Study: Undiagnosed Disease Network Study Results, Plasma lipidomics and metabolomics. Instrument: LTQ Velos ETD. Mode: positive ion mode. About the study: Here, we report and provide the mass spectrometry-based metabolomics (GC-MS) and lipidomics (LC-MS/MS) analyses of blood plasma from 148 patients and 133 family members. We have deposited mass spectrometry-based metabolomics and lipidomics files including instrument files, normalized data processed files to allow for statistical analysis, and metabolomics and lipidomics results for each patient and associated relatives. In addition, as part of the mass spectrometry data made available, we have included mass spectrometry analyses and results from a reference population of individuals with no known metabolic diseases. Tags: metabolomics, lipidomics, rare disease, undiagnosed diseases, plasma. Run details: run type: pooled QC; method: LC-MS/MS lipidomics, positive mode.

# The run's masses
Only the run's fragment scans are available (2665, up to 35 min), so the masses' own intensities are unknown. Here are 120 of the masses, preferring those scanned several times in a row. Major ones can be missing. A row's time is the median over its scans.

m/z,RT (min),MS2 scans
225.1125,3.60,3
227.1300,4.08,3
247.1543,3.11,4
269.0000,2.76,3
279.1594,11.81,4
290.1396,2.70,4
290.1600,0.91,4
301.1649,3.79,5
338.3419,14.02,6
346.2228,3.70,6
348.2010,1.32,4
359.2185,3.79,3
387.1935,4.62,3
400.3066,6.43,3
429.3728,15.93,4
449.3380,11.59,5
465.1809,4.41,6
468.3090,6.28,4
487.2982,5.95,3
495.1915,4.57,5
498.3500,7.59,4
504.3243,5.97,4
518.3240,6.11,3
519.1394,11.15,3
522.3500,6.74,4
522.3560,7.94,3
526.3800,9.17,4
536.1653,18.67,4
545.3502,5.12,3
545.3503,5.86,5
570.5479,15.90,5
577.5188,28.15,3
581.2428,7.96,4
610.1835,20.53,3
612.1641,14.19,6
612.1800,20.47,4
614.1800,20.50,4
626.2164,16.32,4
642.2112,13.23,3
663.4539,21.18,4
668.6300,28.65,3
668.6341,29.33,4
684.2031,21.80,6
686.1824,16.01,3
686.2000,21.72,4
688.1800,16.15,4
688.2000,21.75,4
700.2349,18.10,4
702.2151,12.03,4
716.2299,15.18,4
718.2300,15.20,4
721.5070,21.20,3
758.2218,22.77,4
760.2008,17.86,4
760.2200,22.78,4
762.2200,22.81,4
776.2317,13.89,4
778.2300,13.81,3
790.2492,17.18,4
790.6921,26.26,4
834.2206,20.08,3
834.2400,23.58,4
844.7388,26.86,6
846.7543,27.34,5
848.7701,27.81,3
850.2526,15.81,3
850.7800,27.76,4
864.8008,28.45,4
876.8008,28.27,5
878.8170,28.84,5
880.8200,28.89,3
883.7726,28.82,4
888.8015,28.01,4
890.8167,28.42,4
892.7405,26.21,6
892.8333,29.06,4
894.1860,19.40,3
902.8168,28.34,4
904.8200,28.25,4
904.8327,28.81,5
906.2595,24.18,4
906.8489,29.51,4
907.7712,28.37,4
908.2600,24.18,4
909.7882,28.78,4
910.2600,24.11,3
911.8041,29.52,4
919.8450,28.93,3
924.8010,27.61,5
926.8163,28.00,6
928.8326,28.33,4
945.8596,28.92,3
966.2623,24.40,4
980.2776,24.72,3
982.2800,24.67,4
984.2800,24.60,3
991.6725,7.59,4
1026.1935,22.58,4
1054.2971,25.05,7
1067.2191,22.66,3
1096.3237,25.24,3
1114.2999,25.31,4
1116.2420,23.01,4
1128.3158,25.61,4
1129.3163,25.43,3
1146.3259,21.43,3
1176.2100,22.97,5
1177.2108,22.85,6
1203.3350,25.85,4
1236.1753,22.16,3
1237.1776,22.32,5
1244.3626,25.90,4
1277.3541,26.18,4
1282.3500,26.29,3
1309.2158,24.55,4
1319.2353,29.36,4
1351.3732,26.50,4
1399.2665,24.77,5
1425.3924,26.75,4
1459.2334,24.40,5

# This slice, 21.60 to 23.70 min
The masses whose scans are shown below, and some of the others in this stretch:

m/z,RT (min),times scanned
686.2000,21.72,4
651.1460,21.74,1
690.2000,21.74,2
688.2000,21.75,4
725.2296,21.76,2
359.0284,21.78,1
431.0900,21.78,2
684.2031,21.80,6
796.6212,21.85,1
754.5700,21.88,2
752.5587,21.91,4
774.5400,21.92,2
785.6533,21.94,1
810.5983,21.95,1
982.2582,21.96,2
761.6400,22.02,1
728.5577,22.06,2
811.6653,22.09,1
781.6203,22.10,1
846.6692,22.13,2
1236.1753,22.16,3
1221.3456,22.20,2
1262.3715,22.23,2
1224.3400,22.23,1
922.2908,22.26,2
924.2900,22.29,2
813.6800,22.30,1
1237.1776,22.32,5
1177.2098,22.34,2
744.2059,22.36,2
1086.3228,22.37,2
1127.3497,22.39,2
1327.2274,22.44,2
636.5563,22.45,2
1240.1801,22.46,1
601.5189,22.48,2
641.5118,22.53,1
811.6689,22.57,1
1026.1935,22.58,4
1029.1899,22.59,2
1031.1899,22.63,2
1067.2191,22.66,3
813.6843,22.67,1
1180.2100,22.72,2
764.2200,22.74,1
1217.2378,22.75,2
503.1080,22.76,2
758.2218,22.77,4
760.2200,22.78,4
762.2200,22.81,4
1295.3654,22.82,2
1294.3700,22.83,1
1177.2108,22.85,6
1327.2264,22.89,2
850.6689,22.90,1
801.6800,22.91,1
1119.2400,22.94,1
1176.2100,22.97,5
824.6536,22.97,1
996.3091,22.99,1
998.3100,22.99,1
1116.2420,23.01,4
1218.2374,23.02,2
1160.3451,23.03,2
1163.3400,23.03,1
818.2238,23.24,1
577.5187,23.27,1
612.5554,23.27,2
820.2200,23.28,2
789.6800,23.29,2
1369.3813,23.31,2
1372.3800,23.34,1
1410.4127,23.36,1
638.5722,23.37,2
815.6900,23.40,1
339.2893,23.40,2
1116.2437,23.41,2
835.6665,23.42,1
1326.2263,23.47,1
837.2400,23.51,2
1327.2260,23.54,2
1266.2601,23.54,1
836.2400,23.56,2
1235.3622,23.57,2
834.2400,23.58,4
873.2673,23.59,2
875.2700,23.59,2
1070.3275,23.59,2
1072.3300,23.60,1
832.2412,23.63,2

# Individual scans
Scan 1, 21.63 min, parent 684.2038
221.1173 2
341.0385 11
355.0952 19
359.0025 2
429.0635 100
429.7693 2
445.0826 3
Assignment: Likely siloxane background ion. This scan alone may not settle the call. Estimated probability 0.93.

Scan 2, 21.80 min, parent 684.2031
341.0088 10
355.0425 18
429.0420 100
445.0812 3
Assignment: Likely siloxane background ion. This scan alone may not settle the call. Estimated probability 0.93.

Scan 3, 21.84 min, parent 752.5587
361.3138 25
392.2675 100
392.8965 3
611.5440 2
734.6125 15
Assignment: Ion formula probably C43H79NO7P+. Estimated probability 0.59.

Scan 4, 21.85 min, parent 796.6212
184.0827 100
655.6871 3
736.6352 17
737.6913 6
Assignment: Ion formula probably C46H87NO7P+. This scan alone may not settle the call.

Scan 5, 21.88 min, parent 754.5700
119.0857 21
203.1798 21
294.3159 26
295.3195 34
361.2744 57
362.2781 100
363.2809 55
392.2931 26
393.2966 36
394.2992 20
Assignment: Fragments with one fitting formula: 119.0857 C9H11+.

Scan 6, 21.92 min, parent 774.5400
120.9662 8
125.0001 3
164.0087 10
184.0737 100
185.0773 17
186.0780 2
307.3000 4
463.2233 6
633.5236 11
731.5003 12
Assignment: Ion formula probably C45H77NO7P+. This scan alone may not settle the call. Estimated probability 0.64.

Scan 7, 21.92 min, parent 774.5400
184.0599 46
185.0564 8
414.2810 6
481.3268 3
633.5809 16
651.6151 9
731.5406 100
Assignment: Ion formula probably C45H77NO7P+.

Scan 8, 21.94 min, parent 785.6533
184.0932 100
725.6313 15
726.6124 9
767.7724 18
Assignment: Ion formula probably C45H90N2O6P+.

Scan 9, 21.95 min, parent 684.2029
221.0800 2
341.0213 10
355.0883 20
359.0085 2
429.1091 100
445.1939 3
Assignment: Likely siloxane background ion. This scan alone may not settle the call. Estimated probability 0.93.

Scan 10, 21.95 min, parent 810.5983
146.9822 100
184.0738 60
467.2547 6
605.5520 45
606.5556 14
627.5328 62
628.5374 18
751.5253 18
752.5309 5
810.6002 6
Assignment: The ion is C44H86NNaO8P+. This scan alone may not settle the call. Estimated probability 0.93.

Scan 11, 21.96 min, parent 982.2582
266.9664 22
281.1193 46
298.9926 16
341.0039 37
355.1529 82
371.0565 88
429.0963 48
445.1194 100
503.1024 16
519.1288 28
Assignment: Likely siloxane background ion. This scan alone may not settle the call. Estimated probability 0.93.

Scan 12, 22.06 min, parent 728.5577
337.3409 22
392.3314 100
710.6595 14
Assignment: Ion formula probably C41H79NO7P+. Estimated probability 0.78. Class: Glycerophospholipids. This scan alone may not settle the call.

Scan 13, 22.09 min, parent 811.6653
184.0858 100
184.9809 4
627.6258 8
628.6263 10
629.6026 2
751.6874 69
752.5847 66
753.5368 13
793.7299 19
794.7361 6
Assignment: Ion formula probably C45H93N2NaO6P+.

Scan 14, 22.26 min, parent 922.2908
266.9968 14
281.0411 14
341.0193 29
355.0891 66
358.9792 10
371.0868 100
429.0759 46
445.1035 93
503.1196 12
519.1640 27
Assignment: Likely siloxane background ion. This scan alone may not settle the call. Estimated probability 0.93.

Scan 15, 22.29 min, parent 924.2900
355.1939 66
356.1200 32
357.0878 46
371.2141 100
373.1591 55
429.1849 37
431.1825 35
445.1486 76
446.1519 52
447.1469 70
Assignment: Likely siloxane background ion. This scan alone may not settle the call. Estimated probability 0.93.

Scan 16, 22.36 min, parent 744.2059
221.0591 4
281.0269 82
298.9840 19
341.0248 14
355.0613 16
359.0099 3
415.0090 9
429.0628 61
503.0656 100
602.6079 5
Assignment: Likely siloxane background ion. This scan alone may not settle the call. Estimated probability 0.93.

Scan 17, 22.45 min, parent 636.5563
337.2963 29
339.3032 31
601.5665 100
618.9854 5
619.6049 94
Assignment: The ion is C39H74NO5+. This scan alone may not settle the call. Some main peaks are unassigned, so the spectrum may be mixed.

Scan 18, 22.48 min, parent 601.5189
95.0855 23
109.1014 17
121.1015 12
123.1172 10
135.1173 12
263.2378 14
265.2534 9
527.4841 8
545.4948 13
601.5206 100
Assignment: Ion formula probably C39H69O4+. Estimated probability 0.85.

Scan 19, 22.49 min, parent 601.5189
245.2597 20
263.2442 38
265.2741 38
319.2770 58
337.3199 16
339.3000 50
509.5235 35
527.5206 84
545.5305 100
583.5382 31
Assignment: Ion formula probably C39H69O4+. This scan alone may not settle the call.

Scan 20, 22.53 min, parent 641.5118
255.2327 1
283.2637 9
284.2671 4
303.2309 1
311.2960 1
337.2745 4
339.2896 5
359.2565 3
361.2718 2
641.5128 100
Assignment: Ion C39H70NaO5+, likely [M+Na]+ of C39H70O5; structure open. Estimated probability 0.79. Class: Glycerolipids.

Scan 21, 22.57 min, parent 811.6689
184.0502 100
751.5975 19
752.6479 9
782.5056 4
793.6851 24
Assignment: Probably SM 42:3;O2, C47H91N2O6P, as [M+H]+. This scan alone may not settle the call. Estimated probability 0.75.

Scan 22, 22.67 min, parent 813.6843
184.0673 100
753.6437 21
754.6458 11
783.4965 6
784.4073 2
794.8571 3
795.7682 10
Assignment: Ion formula probably C47H94N2O6P+. This scan alone may not settle the call.

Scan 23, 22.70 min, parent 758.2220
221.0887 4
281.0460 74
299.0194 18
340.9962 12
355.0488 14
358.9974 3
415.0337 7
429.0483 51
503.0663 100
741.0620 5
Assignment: Likely siloxane background ion. This scan alone may not settle the call. Estimated probability 0.93.

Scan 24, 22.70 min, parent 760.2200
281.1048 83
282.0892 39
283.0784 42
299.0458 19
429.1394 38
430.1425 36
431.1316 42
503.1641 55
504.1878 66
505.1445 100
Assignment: Likely siloxane background ion. This scan alone may not settle the call. Estimated probability 0.93.

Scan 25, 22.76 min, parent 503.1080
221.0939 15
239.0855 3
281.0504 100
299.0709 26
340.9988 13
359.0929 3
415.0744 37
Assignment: Likely siloxane background ion. This scan alone may not settle the call. Estimated probability 0.93.

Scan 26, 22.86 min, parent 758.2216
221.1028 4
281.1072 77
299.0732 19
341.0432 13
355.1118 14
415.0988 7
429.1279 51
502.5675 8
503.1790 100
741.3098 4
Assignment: Likely siloxane background ion. This scan alone may not settle the call. Estimated probability 0.93.

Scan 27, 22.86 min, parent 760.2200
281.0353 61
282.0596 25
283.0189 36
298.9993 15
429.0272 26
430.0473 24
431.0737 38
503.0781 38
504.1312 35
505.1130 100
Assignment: Likely siloxane background ion. This scan alone may not settle the call. Estimated probability 0.93.

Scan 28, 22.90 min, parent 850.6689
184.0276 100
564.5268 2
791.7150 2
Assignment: Probably PC 42:3, C50H94NO8P, as [M+H-H2O]+. Estimated probability 0.74.

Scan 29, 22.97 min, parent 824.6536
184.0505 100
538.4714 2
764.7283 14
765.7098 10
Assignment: Ion formula probably C48H91NO7P+. Estimated probability 0.72.

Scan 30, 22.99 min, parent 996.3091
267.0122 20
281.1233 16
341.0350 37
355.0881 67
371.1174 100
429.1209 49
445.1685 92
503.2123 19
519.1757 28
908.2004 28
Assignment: Likely siloxane background ion. This scan alone may not settle the call. Estimated probability 0.93.

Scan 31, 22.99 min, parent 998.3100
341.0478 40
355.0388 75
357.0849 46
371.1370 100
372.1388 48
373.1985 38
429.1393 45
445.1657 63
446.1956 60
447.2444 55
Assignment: Likely siloxane background ion. This scan alone may not settle the call. Estimated probability 0.93.

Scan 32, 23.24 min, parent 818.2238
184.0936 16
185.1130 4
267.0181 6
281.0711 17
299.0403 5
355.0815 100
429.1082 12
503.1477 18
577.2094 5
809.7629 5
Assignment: Likely siloxane background ion. This scan alone may not settle the call. Estimated probability 0.93.

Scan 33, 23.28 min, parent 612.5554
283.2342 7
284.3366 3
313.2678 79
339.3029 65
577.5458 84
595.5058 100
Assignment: The ion is C37H74NO5+. This scan alone may not settle the call. Some main peaks are unassigned, so the spectrum may be mixed.

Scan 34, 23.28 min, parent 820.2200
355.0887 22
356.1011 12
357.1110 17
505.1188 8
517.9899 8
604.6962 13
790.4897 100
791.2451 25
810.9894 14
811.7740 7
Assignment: Likely siloxane background ion. This scan alone may not settle the call. Estimated probability 0.90.

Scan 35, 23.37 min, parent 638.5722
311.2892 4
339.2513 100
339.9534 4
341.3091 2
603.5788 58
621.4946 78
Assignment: The ion is C39H76NO5+. This scan alone may not settle the call. Some main peaks are unassigned, so the spectrum may be mixed.

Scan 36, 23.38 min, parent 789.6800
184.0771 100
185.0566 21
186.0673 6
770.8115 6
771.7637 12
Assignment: Tentatively the lipid SM 40:0;O2 (C45H93N2O6P, [M+H]+). Another ion of the same compound would help confirm this. Estimated probability 0.58.

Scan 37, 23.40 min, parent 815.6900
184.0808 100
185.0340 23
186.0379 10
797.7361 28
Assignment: Ion formula probably C47H94N2O6P+. The selected precursor is its M+2 isotope peak.

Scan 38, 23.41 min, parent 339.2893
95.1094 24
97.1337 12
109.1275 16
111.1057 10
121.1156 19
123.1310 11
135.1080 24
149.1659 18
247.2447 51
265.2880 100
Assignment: The ion is C21H39O3+.

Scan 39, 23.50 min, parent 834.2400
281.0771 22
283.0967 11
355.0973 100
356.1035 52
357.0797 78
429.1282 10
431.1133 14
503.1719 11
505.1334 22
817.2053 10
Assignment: Likely siloxane background ion. This scan alone may not settle the call. Estimated probability 0.93.

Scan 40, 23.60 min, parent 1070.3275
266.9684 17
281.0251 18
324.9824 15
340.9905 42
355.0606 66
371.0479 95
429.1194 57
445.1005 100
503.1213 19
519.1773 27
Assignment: Likely siloxane background ion. This scan alone may not settle the call. Estimated probability 0.93.

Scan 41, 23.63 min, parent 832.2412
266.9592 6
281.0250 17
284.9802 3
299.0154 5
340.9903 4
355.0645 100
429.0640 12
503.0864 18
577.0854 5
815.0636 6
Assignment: Likely siloxane background ion. This scan alone may not settle the call. Estimated probability 0.93.

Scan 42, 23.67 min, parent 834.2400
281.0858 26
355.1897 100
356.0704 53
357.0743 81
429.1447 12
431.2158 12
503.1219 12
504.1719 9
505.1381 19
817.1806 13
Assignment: Likely siloxane background ion. This scan alone may not settle the call. Estimated probability 0.93.

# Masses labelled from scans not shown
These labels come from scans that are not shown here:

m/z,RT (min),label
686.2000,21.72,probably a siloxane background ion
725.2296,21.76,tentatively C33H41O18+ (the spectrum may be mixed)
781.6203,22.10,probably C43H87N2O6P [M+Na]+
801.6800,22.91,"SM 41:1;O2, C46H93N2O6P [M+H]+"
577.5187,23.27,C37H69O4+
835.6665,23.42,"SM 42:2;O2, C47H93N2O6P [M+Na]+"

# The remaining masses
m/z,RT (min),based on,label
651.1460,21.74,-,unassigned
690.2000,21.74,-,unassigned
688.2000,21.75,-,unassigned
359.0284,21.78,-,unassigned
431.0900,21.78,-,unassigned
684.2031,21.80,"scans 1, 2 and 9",probably a siloxane background ion
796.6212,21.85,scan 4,tentatively C46H87NO7P+
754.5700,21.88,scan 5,unassigned
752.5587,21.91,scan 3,tentatively C43H79NO7P+
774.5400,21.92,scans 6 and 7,tentatively C45H77NO7P+
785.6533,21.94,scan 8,tentatively C45H90N2O6P+
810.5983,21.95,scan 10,probably C44H86NNaO8P+
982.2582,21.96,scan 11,probably a siloxane background ion
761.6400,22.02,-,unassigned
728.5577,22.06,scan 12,tentatively C41H79NO7P+
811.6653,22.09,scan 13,tentatively C45H93N2NaO6P+
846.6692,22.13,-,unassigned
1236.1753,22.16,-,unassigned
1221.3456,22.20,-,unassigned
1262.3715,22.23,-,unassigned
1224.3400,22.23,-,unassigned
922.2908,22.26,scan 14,probably a siloxane background ion
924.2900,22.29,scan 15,probably a siloxane background ion
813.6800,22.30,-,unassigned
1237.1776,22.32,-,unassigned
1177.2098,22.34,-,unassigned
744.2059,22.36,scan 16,probably a siloxane background ion
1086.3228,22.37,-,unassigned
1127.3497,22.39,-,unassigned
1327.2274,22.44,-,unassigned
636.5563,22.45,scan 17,probably C39H74NO5+ (the spectrum may be mixed)
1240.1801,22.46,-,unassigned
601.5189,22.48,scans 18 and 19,tentatively C39H69O4+
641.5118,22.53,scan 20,probably C39H70O5 [M+Na]+
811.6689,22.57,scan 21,"likely SM 42:3;O2, C47H91N2O6P [M+H]+"
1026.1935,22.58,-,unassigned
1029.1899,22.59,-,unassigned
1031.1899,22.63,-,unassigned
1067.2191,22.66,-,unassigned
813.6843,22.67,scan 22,tentatively C47H94N2O6P+
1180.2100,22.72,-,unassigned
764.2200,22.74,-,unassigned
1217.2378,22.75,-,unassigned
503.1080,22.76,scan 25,probably a siloxane background ion
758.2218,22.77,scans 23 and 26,probably a siloxane background ion
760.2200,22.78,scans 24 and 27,probably a siloxane background ion
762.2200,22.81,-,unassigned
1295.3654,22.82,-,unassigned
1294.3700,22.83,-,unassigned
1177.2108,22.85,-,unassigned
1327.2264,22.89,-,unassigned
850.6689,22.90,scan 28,"likely PC 42:3, C50H94NO8P [M+H-H2O]+"
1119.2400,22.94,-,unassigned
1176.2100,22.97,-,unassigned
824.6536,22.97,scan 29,tentatively C48H91NO7P+
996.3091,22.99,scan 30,probably a siloxane background ion
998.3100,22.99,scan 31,probably a siloxane background ion
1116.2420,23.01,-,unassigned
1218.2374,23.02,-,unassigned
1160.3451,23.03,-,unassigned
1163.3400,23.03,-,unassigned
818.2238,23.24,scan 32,probably a siloxane background ion
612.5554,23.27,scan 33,probably C37H74NO5+ (the spectrum may be mixed)
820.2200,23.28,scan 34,probably a siloxane background ion
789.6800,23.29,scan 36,"tentatively SM 40:0;O2, C45H93N2O6P [M+H]+"
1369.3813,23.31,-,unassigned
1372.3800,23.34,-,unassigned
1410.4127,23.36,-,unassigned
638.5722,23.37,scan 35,probably C39H76NO5+ (the spectrum may be mixed)
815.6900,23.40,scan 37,perhaps an isotope peak of C47H94N2O6P+
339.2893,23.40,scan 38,probably C21H39O3+
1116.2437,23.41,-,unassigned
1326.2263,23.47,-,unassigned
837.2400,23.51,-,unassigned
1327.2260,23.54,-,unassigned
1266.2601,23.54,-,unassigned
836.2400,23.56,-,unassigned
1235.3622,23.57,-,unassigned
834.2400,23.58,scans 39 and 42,probably a siloxane background ion
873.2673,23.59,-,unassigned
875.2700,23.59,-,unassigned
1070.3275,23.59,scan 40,probably a siloxane background ion
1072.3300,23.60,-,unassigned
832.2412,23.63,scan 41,probably a siloxane background ion